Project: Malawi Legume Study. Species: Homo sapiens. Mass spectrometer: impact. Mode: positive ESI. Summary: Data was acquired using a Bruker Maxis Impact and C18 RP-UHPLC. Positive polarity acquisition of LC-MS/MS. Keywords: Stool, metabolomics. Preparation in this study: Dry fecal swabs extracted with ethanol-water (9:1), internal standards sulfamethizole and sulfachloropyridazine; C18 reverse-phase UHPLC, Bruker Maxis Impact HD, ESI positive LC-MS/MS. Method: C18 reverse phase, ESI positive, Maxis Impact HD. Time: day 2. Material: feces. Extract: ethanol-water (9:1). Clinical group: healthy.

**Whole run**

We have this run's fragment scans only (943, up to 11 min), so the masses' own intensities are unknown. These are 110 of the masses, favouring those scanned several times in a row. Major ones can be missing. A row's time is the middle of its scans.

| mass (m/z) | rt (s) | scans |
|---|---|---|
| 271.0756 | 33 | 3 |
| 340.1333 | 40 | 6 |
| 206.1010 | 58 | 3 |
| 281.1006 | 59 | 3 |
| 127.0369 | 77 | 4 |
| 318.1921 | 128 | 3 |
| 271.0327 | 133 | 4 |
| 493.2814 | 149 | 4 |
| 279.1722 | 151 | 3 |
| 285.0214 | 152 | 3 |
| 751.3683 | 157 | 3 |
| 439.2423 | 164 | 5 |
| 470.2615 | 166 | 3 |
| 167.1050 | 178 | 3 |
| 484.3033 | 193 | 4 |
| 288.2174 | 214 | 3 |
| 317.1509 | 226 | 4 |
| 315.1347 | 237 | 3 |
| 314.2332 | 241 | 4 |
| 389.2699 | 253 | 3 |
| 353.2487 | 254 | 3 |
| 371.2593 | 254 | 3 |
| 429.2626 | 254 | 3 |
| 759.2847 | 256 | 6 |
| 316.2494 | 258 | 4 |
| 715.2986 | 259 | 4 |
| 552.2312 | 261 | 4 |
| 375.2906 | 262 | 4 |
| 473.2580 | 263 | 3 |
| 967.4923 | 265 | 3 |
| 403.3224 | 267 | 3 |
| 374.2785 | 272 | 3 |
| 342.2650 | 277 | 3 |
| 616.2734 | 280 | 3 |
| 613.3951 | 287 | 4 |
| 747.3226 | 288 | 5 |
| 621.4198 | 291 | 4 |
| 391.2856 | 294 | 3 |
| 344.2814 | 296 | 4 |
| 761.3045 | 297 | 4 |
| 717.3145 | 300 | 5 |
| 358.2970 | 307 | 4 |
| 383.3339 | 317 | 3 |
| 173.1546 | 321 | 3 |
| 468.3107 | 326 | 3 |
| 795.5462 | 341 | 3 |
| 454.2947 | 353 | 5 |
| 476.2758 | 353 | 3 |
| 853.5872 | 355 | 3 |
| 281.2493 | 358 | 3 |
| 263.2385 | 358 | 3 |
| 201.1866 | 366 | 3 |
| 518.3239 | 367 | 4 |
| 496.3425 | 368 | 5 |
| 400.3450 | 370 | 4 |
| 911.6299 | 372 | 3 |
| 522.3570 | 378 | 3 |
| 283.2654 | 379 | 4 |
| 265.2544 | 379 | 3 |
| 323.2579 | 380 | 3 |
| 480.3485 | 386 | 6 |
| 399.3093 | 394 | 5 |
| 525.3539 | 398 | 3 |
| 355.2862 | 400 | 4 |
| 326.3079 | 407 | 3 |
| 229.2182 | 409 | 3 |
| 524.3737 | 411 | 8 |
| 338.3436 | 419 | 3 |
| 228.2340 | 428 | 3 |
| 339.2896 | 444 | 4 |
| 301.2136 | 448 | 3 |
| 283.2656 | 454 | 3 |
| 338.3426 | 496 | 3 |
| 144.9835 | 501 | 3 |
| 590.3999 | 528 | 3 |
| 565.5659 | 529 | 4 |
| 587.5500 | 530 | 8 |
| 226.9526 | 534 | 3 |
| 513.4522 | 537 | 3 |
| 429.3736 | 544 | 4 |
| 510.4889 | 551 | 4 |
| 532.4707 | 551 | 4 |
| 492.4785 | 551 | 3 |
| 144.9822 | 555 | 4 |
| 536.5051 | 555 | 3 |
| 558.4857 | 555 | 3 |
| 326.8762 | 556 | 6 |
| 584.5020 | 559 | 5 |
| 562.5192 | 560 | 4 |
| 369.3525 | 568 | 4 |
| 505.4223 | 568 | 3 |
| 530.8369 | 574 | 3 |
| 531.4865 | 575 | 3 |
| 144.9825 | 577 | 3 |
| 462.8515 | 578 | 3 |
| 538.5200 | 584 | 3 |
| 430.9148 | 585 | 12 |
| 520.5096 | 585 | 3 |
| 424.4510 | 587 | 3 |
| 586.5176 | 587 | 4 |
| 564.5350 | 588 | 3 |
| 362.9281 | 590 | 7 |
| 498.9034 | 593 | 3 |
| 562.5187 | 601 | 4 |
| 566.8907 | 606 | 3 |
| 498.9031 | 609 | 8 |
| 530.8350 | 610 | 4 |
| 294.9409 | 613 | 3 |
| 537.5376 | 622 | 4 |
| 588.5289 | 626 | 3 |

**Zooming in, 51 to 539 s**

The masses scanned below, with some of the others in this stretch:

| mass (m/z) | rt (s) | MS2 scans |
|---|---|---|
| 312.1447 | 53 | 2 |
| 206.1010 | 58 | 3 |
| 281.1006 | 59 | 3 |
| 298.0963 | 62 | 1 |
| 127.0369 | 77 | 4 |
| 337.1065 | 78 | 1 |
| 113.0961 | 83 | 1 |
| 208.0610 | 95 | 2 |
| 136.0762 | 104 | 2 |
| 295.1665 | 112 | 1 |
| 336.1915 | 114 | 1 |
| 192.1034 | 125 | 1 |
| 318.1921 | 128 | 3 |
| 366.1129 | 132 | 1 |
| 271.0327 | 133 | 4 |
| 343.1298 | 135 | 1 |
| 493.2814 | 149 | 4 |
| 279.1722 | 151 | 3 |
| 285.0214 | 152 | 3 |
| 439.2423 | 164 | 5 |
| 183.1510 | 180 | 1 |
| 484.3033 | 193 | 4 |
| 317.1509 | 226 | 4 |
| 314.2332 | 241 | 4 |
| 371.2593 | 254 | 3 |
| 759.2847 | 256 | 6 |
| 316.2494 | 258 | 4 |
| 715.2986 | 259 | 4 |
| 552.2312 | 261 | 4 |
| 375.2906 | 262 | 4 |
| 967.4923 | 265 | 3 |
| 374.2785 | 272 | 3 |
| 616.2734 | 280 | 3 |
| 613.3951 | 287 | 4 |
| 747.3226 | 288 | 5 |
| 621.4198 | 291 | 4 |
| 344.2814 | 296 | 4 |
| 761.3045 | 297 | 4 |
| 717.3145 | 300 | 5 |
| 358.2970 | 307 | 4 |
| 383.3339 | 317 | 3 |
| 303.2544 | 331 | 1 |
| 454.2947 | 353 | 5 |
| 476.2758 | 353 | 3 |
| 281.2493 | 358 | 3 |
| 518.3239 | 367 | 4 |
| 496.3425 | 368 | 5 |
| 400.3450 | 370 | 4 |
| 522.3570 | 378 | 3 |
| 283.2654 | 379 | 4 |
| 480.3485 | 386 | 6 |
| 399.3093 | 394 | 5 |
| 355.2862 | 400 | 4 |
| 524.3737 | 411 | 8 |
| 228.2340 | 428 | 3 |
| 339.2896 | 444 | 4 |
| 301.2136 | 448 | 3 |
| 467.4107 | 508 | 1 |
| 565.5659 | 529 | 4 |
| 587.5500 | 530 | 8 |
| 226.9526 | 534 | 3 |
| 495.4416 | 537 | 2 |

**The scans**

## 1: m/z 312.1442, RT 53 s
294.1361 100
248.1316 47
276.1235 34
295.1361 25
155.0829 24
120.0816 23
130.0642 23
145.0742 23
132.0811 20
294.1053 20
Tentative composition C15H22NO6+. (p = 0.86).
Assigned peaks: m/z 120.0816 C8H10N+; m/z 132.0811 C9H10N+; m/z 276.1235 C15H18NO4+; m/z 294.1361 C15H20NO5+

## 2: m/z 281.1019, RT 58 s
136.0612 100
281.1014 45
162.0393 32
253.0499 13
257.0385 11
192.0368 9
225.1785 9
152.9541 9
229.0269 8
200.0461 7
C10H13N6O4+; most likely C10H12N6O4 as [M+H]+. No structure assigned. This scan alone may not settle the call. (p = 0.80)

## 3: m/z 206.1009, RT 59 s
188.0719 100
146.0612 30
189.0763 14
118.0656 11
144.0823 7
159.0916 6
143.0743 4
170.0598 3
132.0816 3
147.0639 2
Small ions: 144.0823 C10H10N+, 118.0656 C8H8N+.

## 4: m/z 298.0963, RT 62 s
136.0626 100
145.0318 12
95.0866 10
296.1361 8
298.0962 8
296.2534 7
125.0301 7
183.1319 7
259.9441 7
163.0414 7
Tentatively 5'-methylthioadenosine, CSCC1OC(n2cnc3c(N)ncnc32)C(O)C1O (C11H15N5O3S, [M+H]+). (p = 0.56). Class: 5'-deoxyribonucleosides.
Structure candidates for C11H15N5O3S [M+H]+, most likely first: 5'-methylthioadenosine, CSCC1OC(n2cnc3c(N)ncnc32)C(O)C1O: 56%; CSC1C(O)C(CO)OC1n1cnc2c(N)ncnc21: 14%; CC1(n2cnc3c(N)ncnc32)OC(CO)C(O)C1S: 6%; other: 24%
Assigned peaks: m/z 95.0866 C7H11+; m/z 136.0626 C5H6N5+; m/z 145.0318 C6H9O2S+; m/z 298.0962 C11H16N5O3S+ precursor

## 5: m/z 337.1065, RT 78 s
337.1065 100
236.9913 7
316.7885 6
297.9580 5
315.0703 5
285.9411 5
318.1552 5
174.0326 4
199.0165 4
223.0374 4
Tentative composition C18H18NaO5+. Another ion of the same compound would help confirm this.

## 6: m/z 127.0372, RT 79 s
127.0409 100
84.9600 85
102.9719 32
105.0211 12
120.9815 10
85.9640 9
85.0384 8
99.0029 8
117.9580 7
Likely inorganic or metal-containing ion. (p = 0.80)

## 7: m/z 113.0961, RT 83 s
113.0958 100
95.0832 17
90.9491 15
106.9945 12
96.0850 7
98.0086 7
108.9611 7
Tentative composition C7H13O+. This spectrum alone may not be enough to confirm it.

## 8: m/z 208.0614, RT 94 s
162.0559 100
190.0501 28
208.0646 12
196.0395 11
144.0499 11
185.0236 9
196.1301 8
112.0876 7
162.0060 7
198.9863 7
Probably not a sample metabolite as such: calcium adduct ion, CaC6H16O5+. (p = 0.80)

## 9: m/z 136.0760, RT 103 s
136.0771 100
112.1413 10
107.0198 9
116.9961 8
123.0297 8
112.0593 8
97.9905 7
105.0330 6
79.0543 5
Tentative composition C8H10NO+.

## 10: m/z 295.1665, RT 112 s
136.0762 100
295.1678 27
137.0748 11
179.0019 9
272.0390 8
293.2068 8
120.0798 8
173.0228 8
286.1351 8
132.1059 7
C15H23N2O4+; most likely C15H22N2O4 as [M+H]+. No structure assigned. (p = 0.86). Class: Carboxylic acids and derivatives.
Assigned peaks: m/z 136.0762 C8H10NO+; m/z 295.1678 C15H23N2O4+ precursor

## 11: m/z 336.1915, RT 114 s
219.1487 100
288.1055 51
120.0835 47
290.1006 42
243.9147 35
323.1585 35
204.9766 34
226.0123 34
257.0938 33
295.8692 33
Tentative composition C17H26N3O4+. This scan alone may not settle the call. Much of the strong signal is not assigned to this ion.

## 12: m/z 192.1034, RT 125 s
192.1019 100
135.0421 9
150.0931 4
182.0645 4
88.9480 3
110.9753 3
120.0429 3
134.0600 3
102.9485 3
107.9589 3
Tentative composition C11H14NO2+. This scan alone may not settle the call.

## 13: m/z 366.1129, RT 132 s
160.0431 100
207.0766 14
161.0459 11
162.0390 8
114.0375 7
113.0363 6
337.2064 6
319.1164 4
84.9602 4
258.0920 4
C16H20N3O5S+; most likely C16H19N3O5S as [M+H]+. No structure assigned. (p = 0.84).
Structure candidates for C16H19N3O5S [M+H]+, most likely first: Amoxicillin, CC1(C)SC2C(NC(=O)C(N)c3ccc(O)cc3)C(=O)N2C1C(=O)O: 7%; amoxicillin diketopiperazine, CC1(C)SC(C2NC(=O)C(c3ccc(O)cc3)NC2=O)NC1C(=O)O: 3%; other: 90%
Assigned peaks: m/z 113.0363 C4H5N2O2+; m/z 114.0375 C5H8NS+; m/z 160.0431 C6H10NO2S+; m/z 162.0390 C9H8NS+; m/z 207.0766 C10H11N2O3+

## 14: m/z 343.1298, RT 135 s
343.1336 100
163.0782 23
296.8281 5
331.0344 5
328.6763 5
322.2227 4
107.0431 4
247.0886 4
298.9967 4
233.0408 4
Tentative composition C18H19N2O5+. This scan alone may not settle the call.

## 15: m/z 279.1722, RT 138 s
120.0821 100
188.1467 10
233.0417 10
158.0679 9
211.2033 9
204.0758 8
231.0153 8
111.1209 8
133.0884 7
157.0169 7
C15H23N2O3+; most likely C15H22N2O3 as [M+H]+. No structure assigned. (p = 0.80). Class: Carboxylic acids and derivatives.
Assigned peaks: m/z 120.0821 C8H10N+

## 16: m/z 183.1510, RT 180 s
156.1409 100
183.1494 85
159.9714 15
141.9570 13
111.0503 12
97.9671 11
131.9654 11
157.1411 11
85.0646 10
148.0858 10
Tentative composition C10H19N2O+. This scan alone may not settle the call. Much of the strong signal is not assigned to this ion.

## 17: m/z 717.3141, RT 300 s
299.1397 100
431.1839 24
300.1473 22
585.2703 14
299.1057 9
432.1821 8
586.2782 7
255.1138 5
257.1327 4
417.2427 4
C38H45N4O10+; most likely C38H44N4O10 as [M+H]+. No structure assigned. This scan alone may not settle the call. (p = 0.71).
Structure candidates for C38H44N4O10 [M+H]+, most likely first: C=CC1=C(C)C(=Cc2[nH]c(Cc3[nH]c(C=C4NC(=O)C(C)=C4C=C)c(C)c3CCC(=O)O)c(CCC(=O)OC3OCC(O)C(O)C3O)c2C)NC1=O: 25%; C=CC1=C(C)C(=Cc2c(C)c(CCC(=O)O)c(CC3=C(CCC(=O)O)C4(C)CC=C5C(=CC4=N3)NC(=O)C5C)n2C2OC(CO)C(O)C2O)NC1=O (in silico): 3%; other: 72%
Assigned peaks: m/z 255.1138 C15H15N2O2+; m/z 257.1327 C20H17+; m/z 299.1397 C17H19N2O3+; m/z 300.1473 C14H22NO6+; m/z 432.1821 C26H26NO5+

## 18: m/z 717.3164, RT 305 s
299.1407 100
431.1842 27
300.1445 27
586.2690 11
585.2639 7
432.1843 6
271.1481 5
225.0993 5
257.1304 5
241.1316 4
Tentative composition C38H45N4O10+. This scan alone may not settle the call. (p = 0.67).
Structure candidates for C38H44N4O10 [M+H]+, most likely first: C=CC1=C(C)C(=Cc2[nH]c(Cc3[nH]c(C=C4NC(=O)C(C)=C4C=C)c(C)c3CCC(=O)O)c(CCC(=O)OC3OCC(O)C(O)C3O)c2C)NC1=O: 25%; other: 75%
Assigned peaks: m/z 241.1316 C10H17N4O3+; m/z 257.1304 C15H17N2O2+; m/z 271.1481 C21H19+; m/z 299.1407 C17H19N2O3+; m/z 432.1843 C26H26NO5+; m/z 585.2639 C34H37N2O7+

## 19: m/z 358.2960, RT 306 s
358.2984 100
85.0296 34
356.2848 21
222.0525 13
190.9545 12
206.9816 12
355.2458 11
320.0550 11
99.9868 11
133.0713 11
Tentative composition C20H40NO4+.

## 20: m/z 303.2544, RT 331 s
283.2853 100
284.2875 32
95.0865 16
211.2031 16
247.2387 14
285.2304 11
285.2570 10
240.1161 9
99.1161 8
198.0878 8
Small ions: 99.1161 C7H15+, 95.0865 C7H11+.

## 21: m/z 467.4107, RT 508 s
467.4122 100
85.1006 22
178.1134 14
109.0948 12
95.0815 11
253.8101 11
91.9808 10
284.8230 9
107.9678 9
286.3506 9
The ion is C29H55O4+. Another ion of the same compound would help confirm this.

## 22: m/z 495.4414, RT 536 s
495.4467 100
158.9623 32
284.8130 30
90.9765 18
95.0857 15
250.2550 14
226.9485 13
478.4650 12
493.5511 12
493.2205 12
Small ions: 95.0857 C7H11+.

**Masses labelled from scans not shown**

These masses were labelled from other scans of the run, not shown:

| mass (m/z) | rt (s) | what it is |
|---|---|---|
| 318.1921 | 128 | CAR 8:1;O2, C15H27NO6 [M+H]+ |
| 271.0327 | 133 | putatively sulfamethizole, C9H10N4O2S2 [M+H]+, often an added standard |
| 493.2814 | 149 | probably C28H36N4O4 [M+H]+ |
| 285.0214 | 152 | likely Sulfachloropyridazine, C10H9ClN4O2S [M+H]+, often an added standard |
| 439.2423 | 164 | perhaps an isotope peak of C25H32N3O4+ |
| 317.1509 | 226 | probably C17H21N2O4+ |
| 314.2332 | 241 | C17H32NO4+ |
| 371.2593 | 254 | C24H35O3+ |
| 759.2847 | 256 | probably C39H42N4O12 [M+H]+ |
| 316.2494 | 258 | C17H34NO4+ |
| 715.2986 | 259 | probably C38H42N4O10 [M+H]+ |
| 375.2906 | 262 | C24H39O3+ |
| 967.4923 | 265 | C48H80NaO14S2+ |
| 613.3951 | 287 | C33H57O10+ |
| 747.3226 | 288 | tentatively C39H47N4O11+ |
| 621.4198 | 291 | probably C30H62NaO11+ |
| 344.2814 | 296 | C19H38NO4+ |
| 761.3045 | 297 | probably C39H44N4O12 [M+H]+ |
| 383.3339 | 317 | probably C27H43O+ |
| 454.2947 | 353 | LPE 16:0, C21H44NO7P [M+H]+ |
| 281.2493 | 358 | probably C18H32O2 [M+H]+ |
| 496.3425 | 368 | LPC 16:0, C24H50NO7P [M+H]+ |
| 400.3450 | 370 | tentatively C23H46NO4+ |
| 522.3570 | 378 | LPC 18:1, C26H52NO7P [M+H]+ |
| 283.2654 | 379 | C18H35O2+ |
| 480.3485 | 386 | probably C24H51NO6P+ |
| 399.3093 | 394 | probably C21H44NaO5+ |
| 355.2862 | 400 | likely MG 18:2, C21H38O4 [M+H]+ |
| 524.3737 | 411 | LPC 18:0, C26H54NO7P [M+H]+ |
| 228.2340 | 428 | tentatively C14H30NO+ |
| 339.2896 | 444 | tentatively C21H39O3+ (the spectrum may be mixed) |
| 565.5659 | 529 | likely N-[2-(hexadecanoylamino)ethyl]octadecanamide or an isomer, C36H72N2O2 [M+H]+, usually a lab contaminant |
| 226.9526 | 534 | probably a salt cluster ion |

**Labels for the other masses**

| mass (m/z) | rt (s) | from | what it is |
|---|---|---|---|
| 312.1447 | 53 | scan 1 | tentatively C15H22NO6+ |
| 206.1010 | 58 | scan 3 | unknown |
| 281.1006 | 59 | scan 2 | probably C10H12N6O4 [M+H]+ |
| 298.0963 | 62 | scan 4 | tentatively 5'-methylthioadenosine, C11H15N5O3S [M+H]+ |
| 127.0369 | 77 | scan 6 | probably an inorganic or metal-containing ion |
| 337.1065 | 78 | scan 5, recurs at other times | tentatively C18H18NaO5+ (perhaps background, or a peak's tail) |
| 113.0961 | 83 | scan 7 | tentatively C7H13O+ |
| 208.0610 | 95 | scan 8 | probably a calcium adduct ion |
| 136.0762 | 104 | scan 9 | tentatively C8H10NO+ |
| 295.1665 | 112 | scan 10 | probably C15H22N2O4 [M+H]+ |
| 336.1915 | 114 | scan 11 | tentatively C17H26N3O4+ (the spectrum may be mixed) |
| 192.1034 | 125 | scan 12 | tentatively C11H14NO2+ |
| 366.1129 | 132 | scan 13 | probably C16H19N3O5S [M+H]+ |
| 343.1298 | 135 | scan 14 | tentatively C18H19N2O5+ |
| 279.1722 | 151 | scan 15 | probably C15H22N2O3 [M+H]+ |
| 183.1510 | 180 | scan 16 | tentatively C10H19N2O+ (the spectrum may be mixed) |
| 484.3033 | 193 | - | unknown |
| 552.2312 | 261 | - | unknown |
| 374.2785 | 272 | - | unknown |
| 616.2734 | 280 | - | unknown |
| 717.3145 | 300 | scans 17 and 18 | probably C38H44N4O10 [M+H]+ |
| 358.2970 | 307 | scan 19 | tentatively C20H40NO4+ |
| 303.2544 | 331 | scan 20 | unknown |
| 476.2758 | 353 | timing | probably [M+Na]+ of the molecule that gives 454.2947 (LPE 16:0) |
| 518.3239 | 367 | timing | probably [M+Na]+ of the molecule that gives 496.3425 (LPC 16:0) |
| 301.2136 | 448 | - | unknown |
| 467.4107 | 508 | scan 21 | probably C29H55O4+ |
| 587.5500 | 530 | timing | probably [M+Na]+ of the molecule that gives 565.5659 (likely N-[2-(hexadecanoylamino)ethyl]octadecanamide or an isomer), usually a lab contaminant |
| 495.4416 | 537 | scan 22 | unknown |

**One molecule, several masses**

- At 353 s, 2 masses probably come from one molecule, LPE 16:0 (C21H44NO7P): 454.2947 [M+H]+ and 476.2758 [M+Na]+.
- At 368 s, 2 masses probably come from one molecule, LPC 16:0 (C24H50NO7P): 496.3425 [M+H]+ and 518.3239 [M+Na]+.
- At 529 s, 2 masses probably come from one molecule, likely N-[2-(hexadecanoylamino)ethyl]octadecanamide or an isomer (C36H72N2O2), usually a lab contaminant: 565.5659 [M+H]+ and 587.5500 [M+Na]+.